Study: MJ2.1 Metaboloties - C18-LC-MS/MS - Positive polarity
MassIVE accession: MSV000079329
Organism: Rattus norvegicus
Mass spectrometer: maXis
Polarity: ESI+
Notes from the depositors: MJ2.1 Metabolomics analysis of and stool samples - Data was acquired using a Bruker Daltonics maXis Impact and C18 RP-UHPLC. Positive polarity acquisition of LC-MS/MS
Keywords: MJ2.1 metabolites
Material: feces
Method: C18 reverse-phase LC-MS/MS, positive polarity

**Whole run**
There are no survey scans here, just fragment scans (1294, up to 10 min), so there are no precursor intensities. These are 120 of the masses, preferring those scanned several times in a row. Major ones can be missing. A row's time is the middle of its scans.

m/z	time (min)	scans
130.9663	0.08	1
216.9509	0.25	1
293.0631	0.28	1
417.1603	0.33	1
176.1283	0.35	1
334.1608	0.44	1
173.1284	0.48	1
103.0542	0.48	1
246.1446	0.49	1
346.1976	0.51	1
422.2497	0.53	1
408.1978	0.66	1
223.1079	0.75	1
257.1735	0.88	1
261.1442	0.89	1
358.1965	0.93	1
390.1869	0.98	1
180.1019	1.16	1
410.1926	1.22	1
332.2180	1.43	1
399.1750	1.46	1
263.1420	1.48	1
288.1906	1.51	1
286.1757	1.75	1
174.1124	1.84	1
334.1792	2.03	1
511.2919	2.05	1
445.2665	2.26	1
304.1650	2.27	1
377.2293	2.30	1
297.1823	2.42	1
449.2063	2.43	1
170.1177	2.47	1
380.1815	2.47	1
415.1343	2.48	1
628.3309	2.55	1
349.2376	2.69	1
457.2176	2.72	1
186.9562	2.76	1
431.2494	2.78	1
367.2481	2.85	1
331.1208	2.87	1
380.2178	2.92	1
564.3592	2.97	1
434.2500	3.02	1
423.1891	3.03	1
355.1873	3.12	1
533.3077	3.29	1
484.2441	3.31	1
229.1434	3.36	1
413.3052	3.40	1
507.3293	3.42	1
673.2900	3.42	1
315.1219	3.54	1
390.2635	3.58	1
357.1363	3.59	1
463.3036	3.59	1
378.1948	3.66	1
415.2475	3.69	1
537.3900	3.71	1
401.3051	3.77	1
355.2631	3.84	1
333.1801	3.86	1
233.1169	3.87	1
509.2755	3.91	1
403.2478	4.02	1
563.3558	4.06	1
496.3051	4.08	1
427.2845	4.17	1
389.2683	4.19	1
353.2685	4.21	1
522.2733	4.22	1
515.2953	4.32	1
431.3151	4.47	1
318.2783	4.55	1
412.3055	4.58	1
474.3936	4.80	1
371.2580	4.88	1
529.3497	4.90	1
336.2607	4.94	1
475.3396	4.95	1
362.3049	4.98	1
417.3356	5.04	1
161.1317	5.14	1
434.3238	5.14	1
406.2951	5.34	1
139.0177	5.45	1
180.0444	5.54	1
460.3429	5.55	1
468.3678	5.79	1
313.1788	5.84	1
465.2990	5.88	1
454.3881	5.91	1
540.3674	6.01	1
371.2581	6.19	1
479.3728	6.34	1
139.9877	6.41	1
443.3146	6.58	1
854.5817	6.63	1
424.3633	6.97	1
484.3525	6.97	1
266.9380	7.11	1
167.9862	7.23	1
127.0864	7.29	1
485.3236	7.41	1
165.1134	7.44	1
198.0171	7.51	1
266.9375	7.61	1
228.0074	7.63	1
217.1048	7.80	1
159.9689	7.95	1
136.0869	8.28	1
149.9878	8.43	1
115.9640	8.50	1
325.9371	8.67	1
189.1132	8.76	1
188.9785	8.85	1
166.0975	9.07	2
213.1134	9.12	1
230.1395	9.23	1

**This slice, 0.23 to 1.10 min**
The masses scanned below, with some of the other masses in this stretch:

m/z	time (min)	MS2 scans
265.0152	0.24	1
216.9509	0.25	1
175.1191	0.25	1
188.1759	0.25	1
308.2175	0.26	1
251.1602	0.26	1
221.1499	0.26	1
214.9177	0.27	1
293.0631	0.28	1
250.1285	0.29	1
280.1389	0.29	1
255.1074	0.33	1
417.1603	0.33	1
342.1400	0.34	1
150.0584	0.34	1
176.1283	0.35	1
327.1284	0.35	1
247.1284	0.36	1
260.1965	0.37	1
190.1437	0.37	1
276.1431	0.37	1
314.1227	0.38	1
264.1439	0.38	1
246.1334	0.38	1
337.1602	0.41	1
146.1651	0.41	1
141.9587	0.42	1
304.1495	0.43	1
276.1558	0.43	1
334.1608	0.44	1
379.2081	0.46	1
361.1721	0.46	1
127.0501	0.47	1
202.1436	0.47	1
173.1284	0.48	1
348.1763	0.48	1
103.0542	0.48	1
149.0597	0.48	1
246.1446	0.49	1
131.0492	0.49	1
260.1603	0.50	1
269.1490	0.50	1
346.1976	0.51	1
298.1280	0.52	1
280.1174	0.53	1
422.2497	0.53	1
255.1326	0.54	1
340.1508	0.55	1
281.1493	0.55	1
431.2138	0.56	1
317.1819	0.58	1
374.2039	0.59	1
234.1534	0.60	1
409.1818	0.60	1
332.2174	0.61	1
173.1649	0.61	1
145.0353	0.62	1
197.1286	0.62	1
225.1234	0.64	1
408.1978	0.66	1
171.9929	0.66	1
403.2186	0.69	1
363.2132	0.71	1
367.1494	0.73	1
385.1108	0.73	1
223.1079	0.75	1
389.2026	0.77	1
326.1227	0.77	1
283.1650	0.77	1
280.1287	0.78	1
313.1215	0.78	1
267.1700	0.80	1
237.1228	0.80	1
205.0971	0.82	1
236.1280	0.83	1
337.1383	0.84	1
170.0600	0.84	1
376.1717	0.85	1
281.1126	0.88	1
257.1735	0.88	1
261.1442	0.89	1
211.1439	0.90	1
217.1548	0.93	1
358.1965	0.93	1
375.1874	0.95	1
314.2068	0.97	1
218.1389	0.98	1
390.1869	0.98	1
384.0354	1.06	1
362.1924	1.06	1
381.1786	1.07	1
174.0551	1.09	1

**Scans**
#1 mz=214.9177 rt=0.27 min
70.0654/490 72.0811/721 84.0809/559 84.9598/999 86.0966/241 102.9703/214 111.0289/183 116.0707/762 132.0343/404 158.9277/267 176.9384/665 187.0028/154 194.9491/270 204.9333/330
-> No confident formula. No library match.

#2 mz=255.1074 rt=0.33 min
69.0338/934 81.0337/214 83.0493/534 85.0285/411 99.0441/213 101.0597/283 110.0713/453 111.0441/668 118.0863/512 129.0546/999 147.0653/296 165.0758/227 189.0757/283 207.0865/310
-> Small ions: 147.0653 C6H11O4+, 118.0863 C5H12NO2+, 110.0713 C5H8N3+, 101.0597 C5H9O2+. Commonly read as 110.0713 (histidine immonium), though other structures fit. No confident formula. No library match.

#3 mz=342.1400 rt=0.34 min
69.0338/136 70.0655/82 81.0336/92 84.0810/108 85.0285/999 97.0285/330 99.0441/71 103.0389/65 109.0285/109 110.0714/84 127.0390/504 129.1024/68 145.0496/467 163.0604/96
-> C12H24NO10+; most likely C12H20O10 as [M+NH4]+. No structure assigned. Estimated probability 0.94.
Chance of each structure for C12H20O10 [M+NH4]+: bis-fructose 2',1:2,1'-dianhydride, OCC1OC2(COC3(CO2)OC(CO)C(O)C3O)C(O)C1O 11%; OCC1OC(O)C(O)C(O)C1OC1OC2COC(C2O)C1O 10%; OCC1OC2OCC3(OCC(O)C(O)C3O)OC2C(O)C1O 10%; OCC1OC2OC3C(OC(CO)C(O)C3O)OC2C(O)C1O 10%; OCC1OC2OCC3(OC(CO)C(O)C3O)OC2C(O)C1O 9%; other 50%
Peak assignments: 163.0604 = C6H11O5+ (loss of C6H13NO5); 145.0496 = C6H9O4+ (loss of C6H15NO6); 127.0390 = C6H7O3+; 109.0285 = C6H5O2+; 103.0389 = C4H7O3+; 99.0441 = C5H7O2+; 97.0285 = C5H5O2+; 85.0285 = C4H5O2+; 81.0336 = C5H5O+; 69.0338 = C4H5O+

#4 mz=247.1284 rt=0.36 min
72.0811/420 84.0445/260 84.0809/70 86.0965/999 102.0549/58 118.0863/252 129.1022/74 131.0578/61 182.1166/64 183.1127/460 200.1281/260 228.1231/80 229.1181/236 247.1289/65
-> C10H19N2O5+; most likely C10H18N2O5 as [M+H]+. No structure assigned. Estimated probability 0.98.
Chance of each structure for C10H18N2O5 [M+H]+: H-glu-val-oh, CC(C)C(NC(=O)C(N)CCC(=O)O)C(=O)O 49%; gamma-glutamylvaline, CC(C)C(NC(=O)CCC(N)C(=O)O)C(=O)O 9%; other 42%
Peak assignments: 247.1289 = C10H19N2O5+ precursor; 229.1181 = C10H17N2O4+ (loss of H2O); 183.1127 = C9H15N2O2+ (loss of CH2O2 + H2O); 129.1022 = C6H13N2O+ (loss of C4H6O4); 118.0863 = C5H12NO2+ (loss of C5H7NO3); 102.0549 = C4H8NO2+ (loss of C6H11NO3); 86.0965 = C5H12N+ (loss of C5H7NO5); 84.0809 = C5H10N+ (loss of C5H9NO5); 84.0445 = C4H6NO+ (loss of C6H13NO4); 72.0811 = C4H10N+ (loss of C6H9NO5)

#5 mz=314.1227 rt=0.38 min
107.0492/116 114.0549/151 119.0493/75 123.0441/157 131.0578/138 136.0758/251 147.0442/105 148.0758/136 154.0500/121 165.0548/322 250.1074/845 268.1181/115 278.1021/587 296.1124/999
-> C14H20NO7+; most likely C14H19NO7 as [M+H]+. No structure assigned. Estimated probability 1.00. Likely class: Carboxylic acids and derivatives.
Chance of each structure for C14H19NO7 [M+H]+: O=C(O)C(Cc1ccc(O)cc1)NCC1(O)OCC(O)C1O (in silico) 13%; O=C(O)C(Cc1ccc(O)cc1)NCC(=O)C(O)C(O)CO (in silico) 6%; other 81%
Peak assignments: 296.1124 = C14H18NO6+ (loss of H2O); 278.1021 = C14H16NO5+ (loss of 2 H2O); 268.1181 = C13H18NO5+ (loss of CH2O2); 250.1074 = C13H16NO4+ (loss of CH2O2 + H2O); 165.0548 = C9H9O3+ (loss of C5H11NO4); 154.0500 = C7H8NO3+ (loss of C7H12O4); 148.0758 = C9H10NO+ (loss of C5H10O6); 147.0442 = C9H7O2+ (loss of C5H13NO5); 136.0758 = C8H10NO+ (loss of C6H10O6); 123.0441 = C7H7O2+ (loss of C7H13NO5); 119.0493 = C8H7O+ (loss of C6H13NO6); 114.0549 = C5H8NO2+; 107.0492 = C7H7O+

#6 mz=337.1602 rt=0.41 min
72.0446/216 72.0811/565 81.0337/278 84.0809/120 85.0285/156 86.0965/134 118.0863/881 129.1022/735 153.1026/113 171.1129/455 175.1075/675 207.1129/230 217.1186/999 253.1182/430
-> C13H25N2O8+; most likely C13H24N2O8 as [M+H]+. No structure assigned. Estimated probability 0.98. Likely class: Carboxylic acids and derivatives.
Chance of each structure for C13H24N2O8 [M+H]+: CC(C)C(NC(=O)CNC1OC(CO)C(O)C(O)C1O)C(=O)O (in silico) 8%; CC(C)C(NC(=O)CNC(C=O)C(O)C(O)C(O)CO)C(=O)O (in silico) 3%; CC(C)C(NC(=O)CNC1C(O)OC(CO)C(O)C1O)C(=O)O (in silico) 3%; other 86%
Peak assignments: 253.1182 = C12H17N2O4+; 217.1186 = C9H17N2O4+ (loss of C4H8O4); 207.1129 = C11H15N2O2+; 175.1075 = C7H15N2O3+ (loss of C6H10O5); 171.1129 = C8H15N2O2+ (loss of C5H10O6); 153.1026 = C8H13N2O+ (loss of C5H12O7); 129.1022 = C6H13N2O+; 118.0863 = C5H12NO2+; 86.0965 = C5H12N+; 85.0285 = C4H5O2+; 84.0809 = C5H10N+; 81.0337 = C5H5O+; 72.0811 = C4H10N+; 72.0446 = C3H6NO+

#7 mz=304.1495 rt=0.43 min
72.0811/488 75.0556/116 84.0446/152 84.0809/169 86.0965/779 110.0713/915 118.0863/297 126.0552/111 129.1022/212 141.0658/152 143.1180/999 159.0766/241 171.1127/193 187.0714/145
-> C12H22N3O6+; most likely C12H21N3O6 as [M+H]+. No structure assigned. Estimated probability 0.99.
Peak assignments: 187.0714 = C7H11N2O4+ (loss of C5H11NO2); 171.1127 = C8H15N2O2+ (loss of C4H7NO4); 159.0766 = C6H11N2O3+ (loss of C6H11NO3); 143.1180 = C7H15N2O+ (loss of C5H7NO5); 141.0658 = C6H9N2O2+ (loss of C6H13NO4); 129.1022 = C6H13N2O+ (loss of C6H9NO5); 126.0552 = C6H8NO2+ (loss of C6H14N2O4); 118.0863 = C5H12NO2+ (loss of C7H10N2O4); 110.0713 = C5H8N3+ (loss of C7H14O6); 86.0965 = C5H12N+; 84.0809 = C5H10N+; 84.0446 = C4H6NO+; 75.0556 = C2H7N2O+; 72.0811 = C4H10N+

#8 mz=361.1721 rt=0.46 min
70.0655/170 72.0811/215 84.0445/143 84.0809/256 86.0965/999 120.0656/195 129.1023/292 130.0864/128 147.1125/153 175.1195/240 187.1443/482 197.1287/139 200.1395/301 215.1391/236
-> C14H25N4O7+; most likely C14H24N4O7 as [M+H]+. No structure assigned. Estimated probability 0.96.
Peak assignments: 215.1391 = C10H19N2O3+ (loss of C4H6N2O4); 200.1395 = C9H18N3O2+ (loss of C5H7NO5); 197.1287 = C10H17N2O2+ (loss of C4H8N2O5); 187.1443 = C9H19N2O2+ (loss of C5H6N2O5); 175.1195 = C6H15N4O2+ (loss of C8H10O5); 147.1125 = C6H15N2O2+; 130.0864 = C6H12NO2+; 129.1023 = C6H13N2O+; 120.0656 = C4H10NO3+; 86.0965 = C5H12N+; 84.0809 = C5H10N+; 84.0445 = C4H6NO+; 72.0811 = C4H10N+; 70.0655 = C4H8N+

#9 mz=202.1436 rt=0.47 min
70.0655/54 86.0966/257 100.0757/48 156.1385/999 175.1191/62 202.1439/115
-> Level 3: related to the [M+H]+ ion of 2-methyl-2-(piperidin-1-yl)propanoic acid, CC(C)(C(=O)O)N1CCCCC1, with +CH2O (+30.0106 Da). So [M+H]+ of C10H19NO3. Treat the relationship as a lead only.
Peak assignments: 202.1439 = C10H20NO3+ precursor; 156.1385 = C9H18NO+ (loss of CH2O2); 100.0757 = C5H10NO+ (loss of C5H10O2); 86.0966 = C5H12N+ (loss of C5H8O3); 70.0655 = C4H8N+ (loss of C6H12O3)

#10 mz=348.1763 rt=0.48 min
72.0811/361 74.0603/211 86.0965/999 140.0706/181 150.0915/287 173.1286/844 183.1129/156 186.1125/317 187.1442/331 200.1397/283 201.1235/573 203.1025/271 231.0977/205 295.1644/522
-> C14H26N3O7+; most likely C14H25N3O7 as [M+H]+. No structure assigned. Estimated probability 0.98. Likely class: Polypeptides.
Chance of each structure for C14H25N3O7 [M+H]+: Leu-Ser-Glu, CC(C)CC(N)C(=O)NC(CO)C(=O)NC(CCC(=O)O)C(=O)O 15%; other 85%
Peak assignments: 231.0977 = C9H15N2O5+ (loss of C5H11NO2); 203.1025 = C8H15N2O4+ (loss of C6H11NO3); 201.1235 = C9H17N2O3+ (loss of C5H9NO4); 200.1397 = C9H18N3O2+ (loss of C5H8O5); 187.1442 = C9H19N2O2+ (loss of C5H7NO5); 186.1125 = C9H16NO3+ (loss of C5H10N2O4); 183.1129 = C9H15N2O2+ (loss of C5H11NO5); 173.1286 = C8H17N2O2+ (loss of C6H9NO5); 150.0915 = C9H12NO+ (loss of C5H14N2O6); 140.0706 = C7H10NO2+; 86.0965 = C5H12N+; 74.0603 = C3H8NO+; 72.0811 = C4H10N+

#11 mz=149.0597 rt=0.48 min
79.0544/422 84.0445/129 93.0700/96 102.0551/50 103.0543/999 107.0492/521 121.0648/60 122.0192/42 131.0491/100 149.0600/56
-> C9H9O2+; most likely C9H8O2 as [M+H]+. No structure assigned. Estimated probability 0.98.
Peak assignments: 149.0600 = C9H9O2+ precursor; 131.0491 = C9H7O+ (loss of H2O); 121.0648 = C8H9O+ (loss of CO); 107.0492 = C7H7O+ (loss of C2H2O); 103.0543 = C8H7+ (loss of CH2O2); 93.0700 = C7H9+ (loss of C2O2); 79.0544 = C6H7+ (loss of C3H2O2)

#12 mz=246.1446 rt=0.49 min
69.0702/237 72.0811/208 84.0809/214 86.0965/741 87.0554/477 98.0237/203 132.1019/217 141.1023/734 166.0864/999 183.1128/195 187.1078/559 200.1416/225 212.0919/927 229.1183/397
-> C10H20N3O4+; most likely C10H19N3O4 as [M+H]+. No structure assigned. Estimated probability 0.97. Likely class: Carboxylic acids and derivatives.
Chance of each structure for C10H19N3O4 [M+H]+: Asparaginyl-Isoleucine, CCC(C)C(NC(=O)C(N)CC(N)=O)C(=O)O 18%; Asn-Leu, CC(C)CC(NC(=O)C(N)CC(N)=O)C(=O)O 4%; other 78%
Peak assignments: 229.1183 = C10H17N2O4+ (loss of NH3); 187.1078 = C8H15N2O3+ (loss of C2H5NO); 183.1128 = C9H15N2O2+ (loss of CH5NO2); 166.0864 = C9H12NO2+; 141.1023 = C7H13N2O+ (loss of C3H7NO3); 132.1019 = C6H14NO2+ (loss of C4H6N2O2); 98.0237 = C4H4NO2+ (loss of C6H16N2O2); 87.0554 = C3H7N2O+ (loss of C7H13NO3); 86.0965 = C5H12N+ (loss of C5H8N2O4); 84.0809 = C5H10N+ (loss of C5H10N2O4); 72.0811 = C4H10N+ (loss of C6H10N2O4); 69.0702 = C5H9+ (loss of C5H11N3O4)

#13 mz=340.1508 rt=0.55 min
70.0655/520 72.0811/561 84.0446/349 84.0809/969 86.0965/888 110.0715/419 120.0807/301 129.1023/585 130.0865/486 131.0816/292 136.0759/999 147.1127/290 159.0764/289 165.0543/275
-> C15H22N3O6+; most likely C15H21N3O6 as [M+H]+. No structure assigned. Estimated probability 0.90.
Peak assignments: 165.0543 = C9H9O3+ (loss of C6H13N3O3); 159.0764 = C6H11N2O3+ (loss of C9H11NO3); 147.1127 = C6H15N2O2+ (loss of C9H7NO4); 136.0759 = C8H10NO+; 131.0816 = C5H11N2O2+; 130.0865 = C6H12NO2+; 129.1023 = C6H13N2O+; 120.0807 = C8H10N+; 110.0715 = C5H8N3+; 86.0965 = C5H12N+; 84.0809 = C5H10N+; 84.0446 = C4H6NO+; 72.0811 = C4H10N+; 70.0655 = C4H8N+

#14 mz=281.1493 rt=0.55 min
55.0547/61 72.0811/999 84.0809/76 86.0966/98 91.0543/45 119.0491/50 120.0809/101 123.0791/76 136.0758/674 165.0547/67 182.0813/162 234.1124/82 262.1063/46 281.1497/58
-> Level 3: C14H20N2O4 | [M+H]+ | Val-Tyr or isomer | CC(C)C(N)C(=O)NC(Cc1ccc(O)cc1)C(=O)O Could also be Tyrosyl-Valine (CC(C)C(NC(=O)C(N)Cc1ccc(O)cc1)C(=O)O).
Peak assignments: 281.1497 = C14H21N2O4+ precursor; 182.0813 = C9H12NO3+ (loss of C5H9NO); 165.0547 = C9H9O3+ (loss of C5H12N2O); 136.0758 = C8H10NO+ (loss of C6H11NO3); 119.0491 = C8H7O+ (loss of C6H14N2O3); 91.0543 = C7H7+ (loss of C7H14N2O4); 72.0811 = C4H10N+; 55.0547 = C4H7+

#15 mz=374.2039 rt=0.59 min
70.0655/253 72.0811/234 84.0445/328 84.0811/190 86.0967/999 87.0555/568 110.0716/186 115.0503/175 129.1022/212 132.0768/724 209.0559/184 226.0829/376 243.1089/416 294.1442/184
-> C15H28N5O6+; most likely C15H27N5O6 as [M+H]+. No structure assigned. Estimated probability 0.99. Likely class: Polypeptides.
Chance of each structure for C15H27N5O6 [M+H]+: Asn-Gln-Ile, CCC(C)C(NC(=O)C(CCC(N)=O)NC(=O)C(N)CC(N)=O)C(=O)O 9%; Asn-Gln-Leu, CC(C)CC(NC(=O)C(CCC(N)=O)NC(=O)C(N)CC(N)=O)C(=O)O 7%; other 84%
Peak assignments: 294.1442 = C14H20N3O4+; 243.1089 = C9H15N4O4+ (loss of C6H13NO2); 226.0829 = C9H12N3O4+ (loss of C6H16N2O2); 132.0768 = C4H10N3O2+; 129.1022 = C6H13N2O+; 115.0503 = C4H7N2O2+; 110.0716 = C5H8N3+; 87.0555 = C3H7N2O+; 86.0967 = C5H12N+; 84.0811 = C5H10N+; 84.0445 = C4H6NO+; 72.0811 = C4H10N+; 70.0655 = C4H8N+

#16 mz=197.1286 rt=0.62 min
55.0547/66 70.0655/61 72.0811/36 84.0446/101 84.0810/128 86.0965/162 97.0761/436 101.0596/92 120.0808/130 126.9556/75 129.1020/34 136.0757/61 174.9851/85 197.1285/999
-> Ion formula C10H17N2O2+; adduct and structure open. Estimated probability 0.99.
Chance of each structure for C10H13NO2 [M+NH4]+: Salsolinol, CC1NCCc2cc(O)c(O)cc21 37%; other 63%
Peak assignments: 197.1285 = C10H17N2O2+ precursor; 136.0757 = C8H10NO+ (loss of C2H7NO); 129.1020 = C6H13N2O+ (loss of C4H4O); 120.0808 = C8H10N+ (loss of C2H7NO2); 101.0596 = C5H9O2+ (loss of C5H8N2); 97.0761 = C5H9N2+ (loss of C5H8O2); 86.0965 = C5H12N+ (loss of C5H5NO2); 84.0810 = C5H10N+ (loss of C5H7NO2); 84.0446 = C4H6NO+ (loss of C6H11NO); 72.0811 = C4H10N+ (loss of C6H7NO2); 70.0655 = C4H8N+ (loss of C6H9NO2); 55.0547 = C4H7+ (loss of C6H10N2O2)

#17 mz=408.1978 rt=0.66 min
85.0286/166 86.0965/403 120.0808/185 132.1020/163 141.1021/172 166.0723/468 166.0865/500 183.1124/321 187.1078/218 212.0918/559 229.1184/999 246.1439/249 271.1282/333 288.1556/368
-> C16H30N3O9+; most likely C16H29N3O9 as [M+H]+. No structure assigned. Estimated probability 0.96.
Chance of each structure for C16H29N3O9 [M+H]+: CC(C)CC(NC(=O)C(N)CC(=O)NC1OC(CO)C(O)C(O)C1O)C(=O)O (in silico) 11%; CCC(C)C(NC(=O)C(N)CC(=O)NC1OC(CO)C(O)C(O)C1O)C(=O)O (in silico) 4%; other 85%
Peak assignments: 288.1556 = C12H22N3O5+ (loss of C4H8O4); 271.1282 = C12H19N2O5+ (loss of C4H11NO4); 246.1439 = C10H20N3O4+ (loss of C6H10O5); 229.1184 = C10H17N2O4+ (loss of C6H13NO5); 212.0918 = C10H14NO4+ (loss of C6H16N2O5); 187.1078 = C8H15N2O3+; 183.1124 = C9H15N2O2+; 166.0865 = C9H12NO2+; 141.1021 = C7H13N2O+; 132.1020 = C6H14NO2+; 120.0808 = C8H10N+; 86.0965 = C5H12N+; 85.0286 = C4H5O2+

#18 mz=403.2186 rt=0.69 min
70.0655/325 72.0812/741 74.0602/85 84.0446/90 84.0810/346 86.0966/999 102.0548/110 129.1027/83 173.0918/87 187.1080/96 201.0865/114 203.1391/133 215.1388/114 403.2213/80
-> C17H31N4O7+; most likely C17H30N4O7 as [M+H]+. No structure assigned. Estimated probability 0.94.
Peak assignments: 403.2213 = C17H31N4O7+ precursor; 215.1388 = C10H19N2O3+ (loss of C7H12N2O4); 203.1391 = C9H19N2O3+; 201.0865 = C8H13N2O4+; 187.1080 = C8H15N2O3+; 173.0918 = C7H13N2O3+; 129.1027 = C6H13N2O+; 102.0548 = C4H8NO2+; 86.0966 = C5H12N+; 84.0810 = C5H10N+; 84.0446 = C4H6NO+; 74.0602 = C3H8NO+; 72.0812 = C4H10N+; 70.0655 = C4H8N+

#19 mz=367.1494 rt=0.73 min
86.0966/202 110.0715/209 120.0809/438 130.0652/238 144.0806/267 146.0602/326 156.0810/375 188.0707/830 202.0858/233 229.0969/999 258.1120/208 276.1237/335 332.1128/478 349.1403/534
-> [M+H]+ of C17H22N2O7; probably 1-beta-D-Glucopyranosyl-L-tryptophan, NC(Cc1cn(C2OC(CO)C(O)C(O)C2O)c2ccccc12)C(=O)O or a near isomer. Estimated probability 0.83.
Peak assignments: 349.1403 = C17H21N2O6+ (loss of H2O); 332.1128 = C17H18NO6+ (loss of H2O + NH3); 276.1237 = C15H18NO4+ (loss of C2H5NO3); 258.1120 = C15H16NO3+ (loss of C2H7NO4); 229.0969 = C13H13N2O2+ (loss of C4H10O5); 202.0858 = C12H12NO2+ (loss of C5H11NO5); 188.0707 = C11H10NO2+ (loss of C6H13NO5); 156.0810 = C11H10N+; 146.0602 = C9H8NO+; 144.0806 = C10H10N+; 130.0652 = C9H8N+; 120.0809 = C8H10N+; 86.0966 = C5H12N+

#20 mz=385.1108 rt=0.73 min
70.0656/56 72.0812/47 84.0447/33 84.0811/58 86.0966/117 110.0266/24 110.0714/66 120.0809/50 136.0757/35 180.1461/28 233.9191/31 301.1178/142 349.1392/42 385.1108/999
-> Small ions: 136.0757 C8H10NO+, 120.0809 C8H10N+, 110.0714 C5H8N3+, 86.0966 C5H12N+, 84.0811 C5H10N+, 84.0447 C4H6NO+, 72.0812 C4H10N+, 70.0656 C4H8N+. Commonly read as 136.0757 (tyrosine immonium), 120.0809 (phenylalanine immonium), 110.0714 (histidine immonium), though other structures fit. No confident formula. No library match.

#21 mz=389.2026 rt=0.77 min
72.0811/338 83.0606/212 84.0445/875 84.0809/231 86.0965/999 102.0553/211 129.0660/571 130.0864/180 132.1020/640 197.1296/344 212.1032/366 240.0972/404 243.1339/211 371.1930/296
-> C16H29N4O7+; most likely C16H28N4O7 as [M+H]+. No structure assigned. Estimated probability 0.98. Likely class: Carboxylic acids and derivatives.
Chance of each structure for C16H28N4O7 [M+H]+: Gln-Glu-Leu, CC(C)CC(NC(=O)C(CCC(=O)O)NC(=O)C(N)CCC(N)=O)C(=O)O 34%; Gln-Glu-Ile, CCC(C)C(NC(=O)C(CCC(=O)O)NC(=O)C(N)CCC(N)=O)C(=O)O 9%; Glu-Gln-Leu, CC(C)CC(NC(=O)C(CCC(N)=O)NC(=O)C(N)CCC(=O)O)C(=O)O 8%; other 49%
Peak assignments: 371.1930 = C16H27N4O6+ (loss of H2O); 243.1339 = C11H19N2O4+ (loss of C5H10N2O3); 240.0972 = C10H14N3O4+ (loss of C6H15NO3); 212.1032 = C9H14N3O3+ (loss of C7H15NO4); 132.1020 = C6H14NO2+; 130.0864 = C6H12NO2+; 129.0660 = C5H9N2O2+; 102.0553 = C4H8NO2+; 86.0965 = C5H12N+; 84.0809 = C5H10N+; 84.0445 = C4H6NO+; 83.0606 = C4H7N2+; 72.0811 = C4H10N+

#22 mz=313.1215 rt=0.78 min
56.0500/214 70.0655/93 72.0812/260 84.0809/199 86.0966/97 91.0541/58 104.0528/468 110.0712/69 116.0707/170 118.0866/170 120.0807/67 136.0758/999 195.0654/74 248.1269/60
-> C14H21N2O4S+; most likely C14H20N2O4S as [M+H]+. No structure assigned. Estimated probability 0.96.
Chance of each structure for C14H20N2O4S [M+H]+: Tyr-Met, CSCCC(NC(=O)C(N)Cc1ccc(O)cc1)C(=O)O 9%; Methionyl-tyrosine, CSCCC(N)C(=O)NC(Cc1ccc(O)cc1)C(=O)O 9%; other 82%
Peak assignments: 195.0654 = C10H11O4+ (loss of C4H10N2S); 136.0758 = C8H10NO+ (loss of C6H11NO3S); 120.0807 = C8H10N+ (loss of C6H11NO4S); 118.0866 = C5H12NO2+ (loss of C9H9NO2S); 116.0707 = C5H10NO2+ (loss of C9H11NO2S); 104.0528 = C4H10NS+; 91.0541 = C7H7+; 86.0966 = C5H12N+; 84.0809 = C5H10N+; 72.0812 = C4H10N+; 70.0655 = C4H8N+; 56.0500 = C3H6N+

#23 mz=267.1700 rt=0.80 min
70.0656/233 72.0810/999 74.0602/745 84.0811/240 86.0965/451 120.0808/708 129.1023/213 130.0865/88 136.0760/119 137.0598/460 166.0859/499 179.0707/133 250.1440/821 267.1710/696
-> C14H23N2O3+; most likely C14H22N2O3 as [M+H]+. No structure assigned. Estimated probability 0.97.
Chance of each structure for C14H22N2O3 [M+H]+: COc1cc(CCC(=O)NCCCCN)ccc1O 51%; COc1ccc(CCC(=O)NCCCCN)cc1O (in silico) 4%; other 45%
Peak assignments: 267.1710 = C14H23N2O3+ precursor; 250.1440 = C14H20NO3+ (loss of NH3); 179.0707 = C10H11O3+ (loss of C4H12N2); 166.0859 = C9H12NO2+ (loss of C5H11NO); 137.0598 = C8H9O2+ (loss of C6H14N2O); 136.0760 = C8H10NO+ (loss of C6H13NO2); 130.0865 = C6H12NO2+ (loss of C8H11NO); 129.1023 = C6H13N2O+ (loss of C8H10O2); 120.0808 = C8H10N+ (loss of C6H13NO3); 86.0965 = C5H12N+ (loss of C9H11NO3); 84.0811 = C5H10N+ (loss of C9H13NO3); 74.0602 = C3H8NO+ (loss of C11H15NO2); 72.0810 = C4H10N+ (loss of C10H13NO3); 70.0656 = C4H8N+ (loss of C10H15NO3)

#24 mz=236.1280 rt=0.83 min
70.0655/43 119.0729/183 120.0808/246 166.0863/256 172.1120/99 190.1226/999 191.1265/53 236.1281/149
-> C13H18NO3+; most likely C13H17NO3 as [M+H]+. No structure assigned. Estimated probability 0.99.
Chance of each structure for C13H17NO3 [M+H]+: 2-(2-methylpropanoylamino)-3-phenylpropanoic acid, CC(C)C(=O)NC(Cc1ccccc1)C(=O)O 8%; CC(=O)C(C)NC(Cc1ccccc1)C(=O)O (in silico) 6%; Phe-C4:0, CCCC(=O)NC(Cc1ccccc1)C(=O)O 5%; other 81%
Peak assignments: 236.1281 = C13H18NO3+ precursor; 190.1226 = C12H16NO+ (loss of CH2O2); 172.1120 = C12H14N+ (loss of CH2O2 + H2O); 166.0863 = C9H12NO2+ (loss of C4H6O); 120.0808 = C8H10N+ (loss of C5H8O3); 119.0729 = C8H9N+•; 70.0655 = C4H8N+ (loss of C9H10O3)

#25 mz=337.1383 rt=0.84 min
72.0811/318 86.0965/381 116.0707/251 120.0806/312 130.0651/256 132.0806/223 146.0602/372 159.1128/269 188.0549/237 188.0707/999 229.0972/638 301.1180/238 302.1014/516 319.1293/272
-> Losses from the precursor: H2O + NH3 to 302.1014, 2 H2O to 301.1180. Formula candidates: C16H21N2O6+ 0.61. If right, neutral C16H20N2O6, [M+H]+. Assuming C16H21N2O6+: fragments: 319.1293 C16H19N2O5+, 302.1014 C16H16NO5+, 301.1180 C16H17N2O4+, 229.0972 C13H13N2O2+, 188.0707 C11H10NO2+, 188.0549 C7H10NO5+, 159.1128 C7H15N2O2+, 146.0602 C9H8NO+, 132.0806 C9H10N+, 130.0651 C9H8N+, 120.0806 C8H10N+, 116.0707 C5H10NO2+, 86.0965 C5H12N+, 72.0811 C4H10N+. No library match.

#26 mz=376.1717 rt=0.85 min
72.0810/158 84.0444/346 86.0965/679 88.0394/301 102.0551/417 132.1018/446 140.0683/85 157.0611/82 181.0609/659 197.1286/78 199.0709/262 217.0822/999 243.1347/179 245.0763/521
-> C15H26N3O8+; most likely C15H25N3O8 as [M+H]+. No structure assigned. Estimated probability 0.98.
Chance of each structure for C15H25N3O8 [M+H]+: Asp-Glu-Leu, CC(C)CC(NC(=O)C(CCC(=O)O)NC(=O)C(N)CC(=O)O)C(=O)O 10%; Asp-Glu-Ile, CCC(C)C(NC(=O)C(CCC(=O)O)NC(=O)C(N)CC(=O)O)C(=O)O 7%; Glu-Asp-Ile, CCC(C)C(NC(=O)C(CC(=O)O)NC(=O)C(N)CCC(=O)O)C(=O)O 4%; other 79%
Peak assignments: 245.0763 = C9H13N2O6+ (loss of C6H13NO2); 243.1347 = C11H19N2O4+ (loss of C4H7NO4); 217.0822 = C8H13N2O5+ (loss of C7H13NO3); 199.0709 = C8H11N2O4+ (loss of C7H15NO4); 197.1286 = C10H17N2O2+ (loss of C5H9NO6); 181.0609 = C8H9N2O3+ (loss of C7H17NO5); 157.0611 = C6H9N2O3+; 132.1018 = C6H14NO2+; 102.0551 = C4H8NO2+; 88.0394 = C3H6NO2+; 86.0965 = C5H12N+; 84.0444 = C4H6NO+; 72.0810 = C4H10N+

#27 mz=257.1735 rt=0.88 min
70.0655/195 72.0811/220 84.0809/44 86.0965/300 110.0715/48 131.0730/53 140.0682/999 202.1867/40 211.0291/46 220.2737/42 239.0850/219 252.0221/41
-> Small ions: 86.0965 C5H12N+, 72.0811 C4H10N+, 70.0655 C4H8N+. Commonly read as 86.0965 (leucine or isoleucine immonium), 70.0655 (proline immonium), though other structures fit. No confident formula. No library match.

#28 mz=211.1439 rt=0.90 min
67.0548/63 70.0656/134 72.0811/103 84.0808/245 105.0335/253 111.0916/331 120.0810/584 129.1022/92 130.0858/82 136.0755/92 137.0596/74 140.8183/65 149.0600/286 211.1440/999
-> Ion formula C11H19N2O2+; adduct and structure open. Estimated probability 0.92.
Chance of each structure: Ethyl L-phenylalanate, CCOC(=O)C(N)Cc1ccccc1 as [M+NH4]+ 11%; 3-methyl-N-(2-oxoazepan-3-yl)but-2-enamide, CC(C)=CC(=O)NC1CCCCNC1=O as [M+H]+ 9%; 2-methyl-N-(2-oxoazepan-3-yl)but-2-enamide, CC=C(C)C(=O)NC1CCCCNC1=O as [M+H]+ 7%; other 73%
Peak assignments: 211.1440 = C11H19N2O2+ precursor; 137.0596 = C8H9O2+ (loss of C3H10N2); 136.0755 = C8H10NO+ (loss of C3H9NO); 130.0858 = C6H12NO2+ (loss of C5H7N); 129.1022 = C6H13N2O+ (loss of C5H6O); 120.0810 = C8H10N+ (loss of C3H9NO2); 111.0916 = C6H11N2+ (loss of C5H8O2); 105.0335 = C7H5O+; 84.0808 = C5H10N+ (loss of C6H9NO2); 72.0811 = C4H10N+ (loss of C7H9NO2); 70.0656 = C4H8N+ (loss of C7H11NO2); 67.0548 = C5H7+ (loss of C6H12N2O2)

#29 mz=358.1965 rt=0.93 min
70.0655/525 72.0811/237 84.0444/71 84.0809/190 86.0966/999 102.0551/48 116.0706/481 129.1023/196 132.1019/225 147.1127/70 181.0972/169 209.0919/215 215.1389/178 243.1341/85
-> C16H28N3O6+; most likely C16H27N3O6 as [M+H]+. No structure assigned. Estimated probability 0.96. Likely class: Carboxylic acids and derivatives.
Chance of each structure for C16H27N3O6 [M+H]+: Pro-Glu-Ile, CCC(C)C(NC(=O)C(CCC(=O)O)NC(=O)C1CCCN1)C(=O)O 12%; Glu-Ile-Pro, CCC(C)C(NC(=O)C(N)CCC(=O)O)C(=O)N1CCCC1C(=O)O 3%; other 85%
Peak assignments: 243.1341 = C11H19N2O4+ (loss of C5H9NO2); 215.1389 = C10H19N2O3+ (loss of C6H9NO3); 209.0919 = C10H13N2O3+ (loss of C6H15NO3); 181.0972 = C9H13N2O2+ (loss of C7H15NO4); 147.1127 = C6H15N2O2+; 132.1019 = C6H14NO2+; 129.1023 = C6H13N2O+; 116.0706 = C5H10NO2+; 102.0551 = C4H8NO2+; 86.0966 = C5H12N+; 84.0809 = C5H10N+; 84.0444 = C4H6NO+; 72.0811 = C4H10N+; 70.0655 = C4H8N+

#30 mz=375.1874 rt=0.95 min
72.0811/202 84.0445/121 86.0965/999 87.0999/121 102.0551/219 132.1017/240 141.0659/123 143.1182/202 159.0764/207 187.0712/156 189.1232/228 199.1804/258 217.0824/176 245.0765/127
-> C15H27N4O7+; most likely C15H26N4O7 as [M+H]+. No structure assigned. Estimated probability 0.91.
Peak assignments: 245.0765 = C9H13N2O6+ (loss of C6H14N2O); 217.0824 = C8H13N2O5+ (loss of C7H14N2O2); 199.1804 = C11H23N2O+ (loss of C4H4N2O6); 189.1232 = C8H17N2O3+ (loss of C7H10N2O4); 187.0712 = C7H11N2O4+ (loss of C8H16N2O3); 159.0764 = C6H11N2O3+; 143.1182 = C7H15N2O+; 141.0659 = C6H9N2O2+; 132.1017 = C6H14NO2+; 102.0551 = C4H8NO2+; 86.0965 = C5H12N+; 84.0445 = C4H6NO+; 72.0811 = C4H10N+

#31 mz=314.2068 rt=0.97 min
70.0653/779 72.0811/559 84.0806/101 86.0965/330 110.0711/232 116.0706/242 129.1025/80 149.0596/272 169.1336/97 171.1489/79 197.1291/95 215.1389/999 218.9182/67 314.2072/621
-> C15H28N3O4+; most likely C15H27N3O4 as [M+H]+. No structure assigned. Estimated probability 0.96.
Chance of each structure for C15H27N3O4 [M+H]+: Val-Pro-Val, CC(C)C(N)C(=O)N1CCCC1C(=O)NC(C(=O)O)C(C)C 22%; Pro-Val-Val, CC(C)C(NC(=O)C(NC(=O)C1CCCN1)C(C)C)C(=O)O 8%; Val-Val-Pro, CC(C)C(N)C(=O)NC(C(=O)N1CCCC1C(=O)O)C(C)C 6%; other 64%
Peak assignments: 314.2072 = C15H28N3O4+ precursor; 215.1389 = C10H19N2O3+ (loss of C5H9NO); 197.1291 = C10H17N2O2+ (loss of C5H11NO2); 171.1489 = C9H19N2O+ (loss of C6H9NO3); 169.1336 = C9H17N2O+ (loss of C6H11NO3); 149.0596 = C9H9O2+; 129.1025 = C6H13N2O+ (loss of C9H15NO3); 116.0706 = C5H10NO2+ (loss of C10H18N2O2); 110.0711 = C5H8N3+; 86.0965 = C5H12N+; 84.0806 = C5H10N+; 72.0811 = C4H10N+; 70.0653 = C4H8N+

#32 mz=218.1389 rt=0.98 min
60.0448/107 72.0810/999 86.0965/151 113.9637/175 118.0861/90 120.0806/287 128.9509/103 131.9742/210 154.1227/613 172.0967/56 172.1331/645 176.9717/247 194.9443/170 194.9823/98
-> Ion formula C10H20NO4+; adduct and structure open. Estimated probability 1.00.
Peak assignments: 172.1331 = C9H18NO2+ (loss of CH2O2); 172.0967 = C8H14NO3+ (loss of C2H6O); 154.1227 = C9H16NO+ (loss of CH2O2 + H2O); 120.0806 = C8H10N+; 118.0861 = C5H12NO2+ (loss of C5H8O2); 86.0965 = C5H12N+ (loss of C5H8O4); 72.0810 = C4H10N+ (loss of C6H10O4); 60.0448 = C2H6NO+ (loss of C8H14O3)

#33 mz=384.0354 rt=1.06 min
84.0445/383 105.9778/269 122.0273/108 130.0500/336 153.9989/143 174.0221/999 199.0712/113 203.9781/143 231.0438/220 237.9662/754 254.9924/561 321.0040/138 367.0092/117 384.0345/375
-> Tentative composition C11H18N3O6S3+. Estimated probability 0.69.
Chance of each structure for C11H19N3O7S3 [M+H-H2O]+: NC(CCC(=O)NC(CSSSCC(N)C(=O)O)C(=O)O)C(=O)O (in silico) 9%; NC(CSSSCC(N)C(=O)NC(CCC(=O)O)C(=O)O)C(=O)O (in silico) 8%; other 83%
Peak assignments: 384.0345 = C11H18N3O6S3+ precursor; 367.0092 = C11H15N2O6S3+ (loss of NH3); 321.0040 = C10H13N2O4S3+ (loss of CH5NO2); 254.9924 = C6H11N2O3S3+ (loss of C5H7NO3); 237.9662 = C6H8NO3S3+ (loss of C5H10N2O3); 231.0438 = C8H11N2O4S+ (loss of C3H7NO2S2); 203.9781 = C6H6NO3S2+ (loss of C5H12N2O3S); 199.0712 = C8H11N2O4+ (loss of C3H7NO2S3); 174.0221 = C6H8NO3S+; 153.9989 = C3H8NO2S2+; 130.0500 = C5H8NO3+; 122.0273 = C3H8NO2S+; 84.0445 = C4H6NO+

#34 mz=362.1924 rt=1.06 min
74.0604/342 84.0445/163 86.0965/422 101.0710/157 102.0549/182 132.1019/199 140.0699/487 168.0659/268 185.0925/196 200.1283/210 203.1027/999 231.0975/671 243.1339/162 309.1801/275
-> C15H28N3O7+; most likely C15H27N3O7 as [M+H]+. No structure assigned. Estimated probability 0.99.
Chance of each structure for C15H27N3O7 [M+H]+: Thr-Glu-Leu, CC(C)CC(NC(=O)C(CCC(=O)O)NC(=O)C(N)C(C)O)C(=O)O 6%; Thr-Glu-Ile, CCC(C)C(NC(=O)C(CCC(=O)O)NC(=O)C(N)C(C)O)C(=O)O 5%; other 89%
Peak assignments: 243.1339 = C11H19N2O4+ (loss of C4H9NO3); 231.0975 = C9H15N2O5+ (loss of C6H13NO2); 203.1027 = C8H15N2O4+ (loss of C7H13NO3); 200.1283 = C10H18NO3+ (loss of C5H10N2O4); 185.0925 = C8H13N2O3+ (loss of C7H15NO4); 168.0659 = C8H10NO3+ (loss of C7H18N2O4); 140.0699 = C7H10NO2+; 132.1019 = C6H14NO2+; 102.0549 = C4H8NO2+; 101.0710 = C4H9N2O+; 86.0965 = C5H12N+; 84.0445 = C4H6NO+; 74.0604 = C3H8NO+

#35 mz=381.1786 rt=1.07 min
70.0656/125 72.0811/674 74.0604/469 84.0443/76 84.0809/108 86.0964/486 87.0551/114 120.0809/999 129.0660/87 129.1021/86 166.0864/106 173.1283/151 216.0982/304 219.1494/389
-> Tentatively Methyl l-phenylalaninate, COC(=O)C(N)Cc1ccccc1 (C10H13NO2, [2M+Na]+). Another ion of the same compound would help confirm this. Estimated probability 0.53.
Peak assignments: 219.1494 = C13H19N2O+ (loss of C7H7NaO3); 173.1283 = C8H17N2O2+; 166.0864 = C9H12NO2+; 129.1021 = C6H13N2O+; 129.0660 = C5H9N2O2+; 120.0809 = C8H10N+; 87.0551 = C3H7N2O+; 86.0964 = C5H12N+; 84.0809 = C5H10N+; 84.0443 = C4H6NO+; 74.0604 = C3H8NO+; 72.0811 = C4H10N+; 70.0656 = C4H8N+

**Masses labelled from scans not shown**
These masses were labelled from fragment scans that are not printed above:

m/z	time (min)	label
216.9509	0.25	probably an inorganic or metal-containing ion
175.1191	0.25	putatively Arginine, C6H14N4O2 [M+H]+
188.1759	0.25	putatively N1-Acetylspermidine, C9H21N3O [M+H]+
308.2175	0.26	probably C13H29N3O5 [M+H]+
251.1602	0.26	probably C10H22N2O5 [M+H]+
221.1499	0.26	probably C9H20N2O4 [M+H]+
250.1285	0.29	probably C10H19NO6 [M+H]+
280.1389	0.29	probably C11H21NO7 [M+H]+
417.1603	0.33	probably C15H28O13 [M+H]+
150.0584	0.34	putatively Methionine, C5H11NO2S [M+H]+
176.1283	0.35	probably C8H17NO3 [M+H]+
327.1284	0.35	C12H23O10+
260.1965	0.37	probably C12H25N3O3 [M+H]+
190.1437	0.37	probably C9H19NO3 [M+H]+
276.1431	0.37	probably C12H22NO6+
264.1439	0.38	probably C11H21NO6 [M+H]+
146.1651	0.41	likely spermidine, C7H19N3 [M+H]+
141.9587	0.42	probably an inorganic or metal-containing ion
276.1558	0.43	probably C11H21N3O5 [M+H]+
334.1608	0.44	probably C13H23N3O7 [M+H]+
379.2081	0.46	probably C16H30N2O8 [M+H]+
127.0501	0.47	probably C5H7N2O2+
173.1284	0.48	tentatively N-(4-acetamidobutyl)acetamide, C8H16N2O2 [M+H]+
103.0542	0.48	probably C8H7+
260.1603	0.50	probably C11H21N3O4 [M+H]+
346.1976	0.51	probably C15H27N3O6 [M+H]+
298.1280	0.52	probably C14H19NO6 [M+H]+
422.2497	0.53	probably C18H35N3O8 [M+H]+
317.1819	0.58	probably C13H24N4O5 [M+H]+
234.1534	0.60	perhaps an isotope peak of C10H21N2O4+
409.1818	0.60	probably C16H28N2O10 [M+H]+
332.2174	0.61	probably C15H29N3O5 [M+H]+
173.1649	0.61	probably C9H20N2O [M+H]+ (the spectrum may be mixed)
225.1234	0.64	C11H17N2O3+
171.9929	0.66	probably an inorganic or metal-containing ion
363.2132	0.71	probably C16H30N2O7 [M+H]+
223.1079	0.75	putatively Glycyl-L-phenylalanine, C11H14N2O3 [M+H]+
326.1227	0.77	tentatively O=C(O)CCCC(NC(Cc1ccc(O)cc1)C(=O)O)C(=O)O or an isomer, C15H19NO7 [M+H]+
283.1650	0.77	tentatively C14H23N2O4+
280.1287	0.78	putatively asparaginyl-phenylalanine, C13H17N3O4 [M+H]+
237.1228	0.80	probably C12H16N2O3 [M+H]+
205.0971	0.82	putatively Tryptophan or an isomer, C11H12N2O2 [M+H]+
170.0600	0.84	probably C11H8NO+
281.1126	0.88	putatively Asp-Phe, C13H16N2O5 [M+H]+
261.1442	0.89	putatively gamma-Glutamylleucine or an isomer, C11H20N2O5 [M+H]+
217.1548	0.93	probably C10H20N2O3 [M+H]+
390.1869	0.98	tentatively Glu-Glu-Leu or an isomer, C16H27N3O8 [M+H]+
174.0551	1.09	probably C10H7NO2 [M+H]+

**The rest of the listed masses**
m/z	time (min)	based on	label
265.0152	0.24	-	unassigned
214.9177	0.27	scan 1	unassigned
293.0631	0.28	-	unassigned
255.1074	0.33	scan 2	unassigned
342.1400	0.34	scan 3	probably C12H20O10 [M+NH4]+
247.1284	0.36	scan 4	probably C10H18N2O5 [M+H]+
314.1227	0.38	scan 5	probably C14H19NO7 [M+H]+
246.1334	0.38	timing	probably [M+H-H2O]+ of the molecule that gives 264.1439 (C11H21NO6)
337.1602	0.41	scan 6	probably C13H24N2O8 [M+H]+
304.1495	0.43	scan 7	probably C12H21N3O6 [M+H]+
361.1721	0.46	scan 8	probably C14H24N4O7 [M+H]+
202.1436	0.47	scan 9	probably C10H19NO3 [M+H]+
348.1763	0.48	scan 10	probably C14H25N3O7 [M+H]+
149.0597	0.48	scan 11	probably C9H8O2 [M+H]+
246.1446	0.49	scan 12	probably C10H19N3O4 [M+H]+
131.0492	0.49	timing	probably [M+H-H2O]+ of the molecule that gives 149.0597 (C9H8O2)
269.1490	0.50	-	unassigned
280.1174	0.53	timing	probably [M+H-H2O]+ of the molecule that gives 298.1280 (C14H19NO6)
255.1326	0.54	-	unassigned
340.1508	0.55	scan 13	probably C15H21N3O6 [M+H]+
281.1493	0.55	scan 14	tentatively Val-Tyr or an isomer, C14H20N2O4 [M+H]+
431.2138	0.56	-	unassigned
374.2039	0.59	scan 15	probably C15H27N5O6 [M+H]+
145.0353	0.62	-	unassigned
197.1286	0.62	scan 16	C10H17N2O2+
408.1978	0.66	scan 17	probably C16H29N3O9 [M+H]+
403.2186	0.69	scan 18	probably C17H30N4O7 [M+H]+
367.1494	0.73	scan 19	likely 1-beta-D-Glucopyranosyl-L-tryptophan or an isomer, C17H22N2O7 [M+H]+
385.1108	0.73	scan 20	unassigned
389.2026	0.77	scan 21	probably C16H28N4O7 [M+H]+
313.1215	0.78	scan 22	probably C14H20N2O4S [M+H]+
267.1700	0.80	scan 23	probably C14H22N2O3 [M+H]+
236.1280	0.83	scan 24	probably C13H17NO3 [M+H]+
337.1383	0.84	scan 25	unassigned
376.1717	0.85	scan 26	probably C15H25N3O8 [M+H]+
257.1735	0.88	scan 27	unassigned
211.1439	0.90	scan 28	C11H19N2O2+
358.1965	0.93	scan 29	probably C16H27N3O6 [M+H]+
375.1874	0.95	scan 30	probably C15H26N4O7 [M+H]+
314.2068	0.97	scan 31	probably C15H27N3O4 [M+H]+
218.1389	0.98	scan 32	C10H20NO4+
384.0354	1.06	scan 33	tentatively C11H18N3O6S3+
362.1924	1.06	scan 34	probably C15H27N3O7 [M+H]+
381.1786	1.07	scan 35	tentatively Methyl l-phenylalaninate, C10H13NO2 [2M+Na]+

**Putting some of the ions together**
- At 0.38 min, 2 masses probably come from one molecule, C11H21NO6: 264.1439 [M+H]+ and 246.1334 [M+H-H2O]+.
- At 0.48 min, 2 masses probably come from one molecule, C9H8O2: 149.0597 [M+H]+ and 131.0492 [M+H-H2O]+.
- At 0.52 min, 2 masses probably come from one molecule, C14H19NO6: 298.1280 [M+H]+ and 280.1174 [M+H-H2O]+.